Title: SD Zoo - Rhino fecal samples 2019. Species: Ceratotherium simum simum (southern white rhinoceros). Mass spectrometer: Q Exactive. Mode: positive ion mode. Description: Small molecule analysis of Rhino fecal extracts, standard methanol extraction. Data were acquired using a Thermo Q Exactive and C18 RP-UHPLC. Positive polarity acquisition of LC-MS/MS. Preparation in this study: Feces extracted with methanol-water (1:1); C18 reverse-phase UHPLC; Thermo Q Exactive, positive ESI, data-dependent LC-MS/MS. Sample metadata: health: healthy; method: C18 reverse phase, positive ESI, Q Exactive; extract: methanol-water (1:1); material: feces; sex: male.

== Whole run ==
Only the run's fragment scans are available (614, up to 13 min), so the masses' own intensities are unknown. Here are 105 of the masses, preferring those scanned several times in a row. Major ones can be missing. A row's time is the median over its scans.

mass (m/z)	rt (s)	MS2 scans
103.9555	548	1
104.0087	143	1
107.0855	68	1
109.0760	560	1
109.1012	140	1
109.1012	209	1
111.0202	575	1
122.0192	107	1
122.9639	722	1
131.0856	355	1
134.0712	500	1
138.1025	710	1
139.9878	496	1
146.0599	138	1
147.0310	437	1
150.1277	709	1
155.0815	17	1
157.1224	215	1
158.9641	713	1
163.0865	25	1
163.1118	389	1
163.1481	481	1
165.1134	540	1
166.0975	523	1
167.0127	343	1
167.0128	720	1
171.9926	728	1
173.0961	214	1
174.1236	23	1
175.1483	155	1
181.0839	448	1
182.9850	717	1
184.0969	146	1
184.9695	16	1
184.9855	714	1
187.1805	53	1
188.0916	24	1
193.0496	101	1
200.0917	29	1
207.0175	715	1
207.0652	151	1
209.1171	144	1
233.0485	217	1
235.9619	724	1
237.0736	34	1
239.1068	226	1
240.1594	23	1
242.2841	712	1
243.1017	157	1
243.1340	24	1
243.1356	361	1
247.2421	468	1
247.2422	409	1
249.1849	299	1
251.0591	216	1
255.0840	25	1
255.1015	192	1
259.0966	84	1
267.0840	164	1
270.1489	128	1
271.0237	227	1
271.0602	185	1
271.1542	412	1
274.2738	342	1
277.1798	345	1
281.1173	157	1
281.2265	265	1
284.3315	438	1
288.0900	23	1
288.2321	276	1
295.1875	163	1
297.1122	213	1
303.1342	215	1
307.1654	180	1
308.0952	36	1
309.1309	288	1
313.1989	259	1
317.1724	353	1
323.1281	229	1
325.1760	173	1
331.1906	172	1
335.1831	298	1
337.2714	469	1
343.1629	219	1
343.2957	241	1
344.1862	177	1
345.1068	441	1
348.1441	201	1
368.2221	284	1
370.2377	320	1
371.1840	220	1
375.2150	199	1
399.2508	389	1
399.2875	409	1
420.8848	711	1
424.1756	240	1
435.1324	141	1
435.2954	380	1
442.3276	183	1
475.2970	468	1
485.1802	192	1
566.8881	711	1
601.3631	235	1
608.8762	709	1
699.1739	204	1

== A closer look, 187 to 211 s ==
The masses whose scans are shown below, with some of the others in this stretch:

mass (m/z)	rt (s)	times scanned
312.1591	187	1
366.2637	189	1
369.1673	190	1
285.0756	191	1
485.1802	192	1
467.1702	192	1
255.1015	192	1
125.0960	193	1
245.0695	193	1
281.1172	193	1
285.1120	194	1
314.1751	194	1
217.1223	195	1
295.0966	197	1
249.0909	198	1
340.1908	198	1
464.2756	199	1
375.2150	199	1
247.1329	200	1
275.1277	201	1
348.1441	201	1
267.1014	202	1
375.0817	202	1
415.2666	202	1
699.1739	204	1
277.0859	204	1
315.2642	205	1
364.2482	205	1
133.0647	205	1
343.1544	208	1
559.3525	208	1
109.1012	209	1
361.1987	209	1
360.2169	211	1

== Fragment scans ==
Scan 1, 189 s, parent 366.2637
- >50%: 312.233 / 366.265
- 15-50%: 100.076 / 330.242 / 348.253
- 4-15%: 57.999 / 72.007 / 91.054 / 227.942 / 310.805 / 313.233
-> Assigned product ions: 348.253 C21H34NO3+, 330.242 C21H32NO2+, 312.233 C21H30NO+. Ion C21H36NO4+, likely [M+H]+ of C21H35NO4; structure open. (p = 0.72)

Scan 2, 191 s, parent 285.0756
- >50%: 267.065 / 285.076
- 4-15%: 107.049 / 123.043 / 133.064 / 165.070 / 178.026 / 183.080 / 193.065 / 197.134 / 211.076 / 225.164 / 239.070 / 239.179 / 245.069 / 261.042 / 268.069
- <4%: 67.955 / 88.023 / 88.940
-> Assigned ions: 267.065 C16H11O4+, 211.076 C14H11O2+, 193.065 C14H9O+, 165.070 C13H9+. Ion formula C16H13O5+; adduct and structure open. (p = 1.00).
Chance of each structure for C16H12O5 [M+H]+: brazilein, O=C1C=C2CC3(O)COc4cc(O)ccc4C3=C2C=C1O, p=0.14; not listed, p=0.86

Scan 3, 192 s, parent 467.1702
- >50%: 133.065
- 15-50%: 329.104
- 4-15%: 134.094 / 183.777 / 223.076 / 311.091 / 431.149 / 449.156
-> Losses from the precursor: 2 H2O to 431.149. Formula candidates: C23H29N2NaO5P+, score 0.58. Top candidate: [M+Na]+ of C23H29N2O5P. Assuming C23H29N2NaO5P+: fragments: 329.104 C15H19N2NaO3P+, 223.076 C15H11O2+, 133.065 C9H9O+. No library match.

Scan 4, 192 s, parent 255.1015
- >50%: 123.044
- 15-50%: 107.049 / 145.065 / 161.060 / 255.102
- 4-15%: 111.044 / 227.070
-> Peaks explained: 123.044 C7H7O2+, 107.049 C7H7O+. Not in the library, but it fragments like Equol (Oc1ccc(C2COc3cc(O)ccc3C2)cc1) offset by +12.0000 = +C. Likely C16H14O3, observed as [M+H]+. The scaffold is a hypothesis.

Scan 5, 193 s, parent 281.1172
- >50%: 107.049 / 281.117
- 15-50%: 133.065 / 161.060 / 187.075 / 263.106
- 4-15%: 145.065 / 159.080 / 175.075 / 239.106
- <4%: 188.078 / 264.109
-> Fragment formulas: 263.106 C18H15O2+, 187.075 C12H11O2+, 107.049 C7H7O+. Ion formula C18H17O3+; adduct and structure open. (p = 1.00)

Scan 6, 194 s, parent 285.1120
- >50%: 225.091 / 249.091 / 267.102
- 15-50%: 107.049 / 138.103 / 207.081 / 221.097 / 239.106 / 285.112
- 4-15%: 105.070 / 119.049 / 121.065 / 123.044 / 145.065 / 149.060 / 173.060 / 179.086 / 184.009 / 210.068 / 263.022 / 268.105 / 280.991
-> Assigned ions: 267.102 C17H15O3+, 249.091 C17H13O2+, 225.091 C15H13O2+. Ion formula C17H17O4+; adduct and structure open. (p = 1.00)

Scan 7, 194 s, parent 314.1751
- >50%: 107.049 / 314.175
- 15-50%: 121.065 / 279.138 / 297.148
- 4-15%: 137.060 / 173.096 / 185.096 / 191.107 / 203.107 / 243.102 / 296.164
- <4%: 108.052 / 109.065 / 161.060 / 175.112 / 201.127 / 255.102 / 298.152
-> Assigned ions: 121.065 C8H9O+, 107.049 C7H7O+. Ion formula C19H24NO3+; adduct and structure open. (p = 1.00)

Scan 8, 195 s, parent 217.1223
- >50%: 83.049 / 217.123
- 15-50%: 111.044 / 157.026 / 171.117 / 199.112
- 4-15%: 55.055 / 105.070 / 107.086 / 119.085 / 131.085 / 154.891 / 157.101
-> Peaks explained: 171.117 C13H15+, 111.044 C6H7O2+, 83.049 C5H7O+. Ion formula C14H17O2+; adduct and structure open. (p = 0.98)

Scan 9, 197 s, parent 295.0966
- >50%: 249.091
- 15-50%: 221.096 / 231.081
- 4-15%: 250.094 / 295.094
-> Fragment formulas: 249.091 C17H13O2+, 231.081 C17H11O+, 221.096 C16H13O+. Ion formula C18H15O4+; adduct and structure open. (p = 1.00)

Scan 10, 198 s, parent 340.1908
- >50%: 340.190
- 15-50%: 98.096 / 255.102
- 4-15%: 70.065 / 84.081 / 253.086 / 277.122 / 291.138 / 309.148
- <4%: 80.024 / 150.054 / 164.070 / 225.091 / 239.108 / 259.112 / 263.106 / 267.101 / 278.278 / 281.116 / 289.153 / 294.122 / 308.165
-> Losses from the precursor: CH5N to 309.148, CH4O to 308.165. Formula candidates: C21H26NO3+, score 0.88. Assuming C21H26NO3+: fragment formulas: 277.122 C19H17O2+, 255.102 C16H15O3+, 98.096 C6H12N+. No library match.

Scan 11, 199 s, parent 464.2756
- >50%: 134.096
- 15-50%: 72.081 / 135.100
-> Tentative composition C24H38N3O6+. Another ion of the same compound would help confirm this. (p = 0.75)

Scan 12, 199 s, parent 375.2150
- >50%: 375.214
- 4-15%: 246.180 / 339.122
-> Tentative composition C20H32NaO5+. May be an in-source fragment.

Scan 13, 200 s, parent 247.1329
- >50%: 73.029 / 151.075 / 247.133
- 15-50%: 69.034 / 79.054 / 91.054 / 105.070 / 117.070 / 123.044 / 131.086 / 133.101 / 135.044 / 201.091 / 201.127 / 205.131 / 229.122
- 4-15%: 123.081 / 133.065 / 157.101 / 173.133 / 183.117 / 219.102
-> Assigned product ions: 201.127 C14H17O+, 151.075 C9H11O2+, 73.029 C3H5O2+. Ion formula C15H19O3+; adduct and structure open. (p = 1.00)

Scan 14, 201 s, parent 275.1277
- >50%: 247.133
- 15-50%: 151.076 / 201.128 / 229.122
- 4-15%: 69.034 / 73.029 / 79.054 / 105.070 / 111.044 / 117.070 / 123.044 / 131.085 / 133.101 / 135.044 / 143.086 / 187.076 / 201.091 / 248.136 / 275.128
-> Fragment formulas: 247.133 C15H19O3+, 229.122 C15H17O2+, 201.128 C14H17O+, 151.076 C9H11O2+, 143.086 C11H11+, 73.029 C3H5O2+. Ion formula C16H19O4+; adduct and structure open. (p = 0.98)

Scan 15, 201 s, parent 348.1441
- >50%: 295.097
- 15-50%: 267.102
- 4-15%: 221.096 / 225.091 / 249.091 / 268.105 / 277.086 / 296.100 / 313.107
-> Fragments: 313.107 C18H17O5+, 295.097 C18H15O4+, 277.086 C18H13O3+, 267.102 C17H15O3+, 249.091 C17H13O2+, 221.096 C16H13O+. Ion formula C18H22NO6+; adduct and structure open. (p = 0.99)

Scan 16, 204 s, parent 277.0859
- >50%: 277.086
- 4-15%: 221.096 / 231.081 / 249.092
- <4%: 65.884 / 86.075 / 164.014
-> Peaks explained: 249.092 C17H13O2+, 231.081 C17H11O+. Ion formula C18H13O3+; adduct and structure open. (p = 0.99)

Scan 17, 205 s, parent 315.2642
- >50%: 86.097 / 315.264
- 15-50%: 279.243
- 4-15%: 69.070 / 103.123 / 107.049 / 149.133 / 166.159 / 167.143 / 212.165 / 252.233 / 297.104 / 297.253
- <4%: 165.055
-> Ion C17H35N2O3+, likely [M+H]+ of C17H34N2O3; structure open. (p = 0.94). Likely class: Fatty Acyls.
Chance of each structure for C17H34N2O3 [M+H]+: NCCCCCNC(=O)CCCCCCCCCCC(=O)O (in silico), p=0.13; not listed, p=0.87

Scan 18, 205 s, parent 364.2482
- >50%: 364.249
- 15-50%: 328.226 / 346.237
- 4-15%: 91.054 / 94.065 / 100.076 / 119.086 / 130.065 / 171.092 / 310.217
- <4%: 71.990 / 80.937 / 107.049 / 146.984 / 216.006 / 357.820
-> Ion formula C21H34NO4+; adduct and structure open. (p = 0.99)

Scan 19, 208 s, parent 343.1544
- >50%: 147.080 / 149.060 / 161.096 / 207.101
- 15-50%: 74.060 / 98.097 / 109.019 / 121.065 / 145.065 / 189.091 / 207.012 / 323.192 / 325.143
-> Fragment formulas: 325.143 C20H21O4+, 207.101 C12H15O3+, 189.091 C12H13O2+, 161.096 C11H13O+, 149.060 C9H9O2+, 147.080 C10H11O+. Ion formula C20H23O5+; adduct and structure open. (p = 1.00)

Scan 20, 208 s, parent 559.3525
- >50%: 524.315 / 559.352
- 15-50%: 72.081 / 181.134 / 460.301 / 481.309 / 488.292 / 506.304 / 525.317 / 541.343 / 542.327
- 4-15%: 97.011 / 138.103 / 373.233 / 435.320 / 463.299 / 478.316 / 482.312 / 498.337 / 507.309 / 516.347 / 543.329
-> Losses from the precursor: NH3 to 542.327, H2O to 541.343, H2O + NH3 to 524.315. Small ions: 138.103 C7H12N3+, 72.081 C4H10N+. Formula candidates: C27H51N4O6S+, score 0.39. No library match.

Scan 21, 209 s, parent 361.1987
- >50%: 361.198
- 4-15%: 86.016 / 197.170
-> Tentative composition C19H30NaO5+. Another ion of the same compound would help confirm this. (p = 0.76)

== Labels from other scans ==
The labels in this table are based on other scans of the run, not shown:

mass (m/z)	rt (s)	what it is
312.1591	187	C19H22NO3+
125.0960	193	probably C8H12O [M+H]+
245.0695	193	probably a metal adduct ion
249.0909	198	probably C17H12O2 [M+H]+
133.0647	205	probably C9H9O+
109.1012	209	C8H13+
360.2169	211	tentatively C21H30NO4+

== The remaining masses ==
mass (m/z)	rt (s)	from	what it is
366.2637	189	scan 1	probably C21H35NO4 [M+H]+
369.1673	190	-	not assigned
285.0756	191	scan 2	C16H13O5+
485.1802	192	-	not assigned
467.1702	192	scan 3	not assigned
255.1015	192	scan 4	probably C16H14O3 [M+H]+
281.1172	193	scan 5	C18H17O3+
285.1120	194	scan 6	C17H17O4+
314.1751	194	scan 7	C19H24NO3+
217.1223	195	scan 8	C14H17O2+
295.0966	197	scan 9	C18H15O4+
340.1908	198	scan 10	not assigned
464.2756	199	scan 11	tentatively C24H38N3O6+
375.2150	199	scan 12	tentatively C20H32NaO5+
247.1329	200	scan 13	C15H19O3+
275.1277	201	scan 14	C16H19O4+
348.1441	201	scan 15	C18H22NO6+
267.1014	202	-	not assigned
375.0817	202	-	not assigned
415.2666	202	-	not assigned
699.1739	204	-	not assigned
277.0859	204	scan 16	C18H13O3+
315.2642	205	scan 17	probably C17H34N2O3 [M+H]+
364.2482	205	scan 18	C21H34NO4+
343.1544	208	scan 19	C20H23O5+
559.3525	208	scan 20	not assigned
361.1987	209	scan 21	tentatively C19H30NaO5+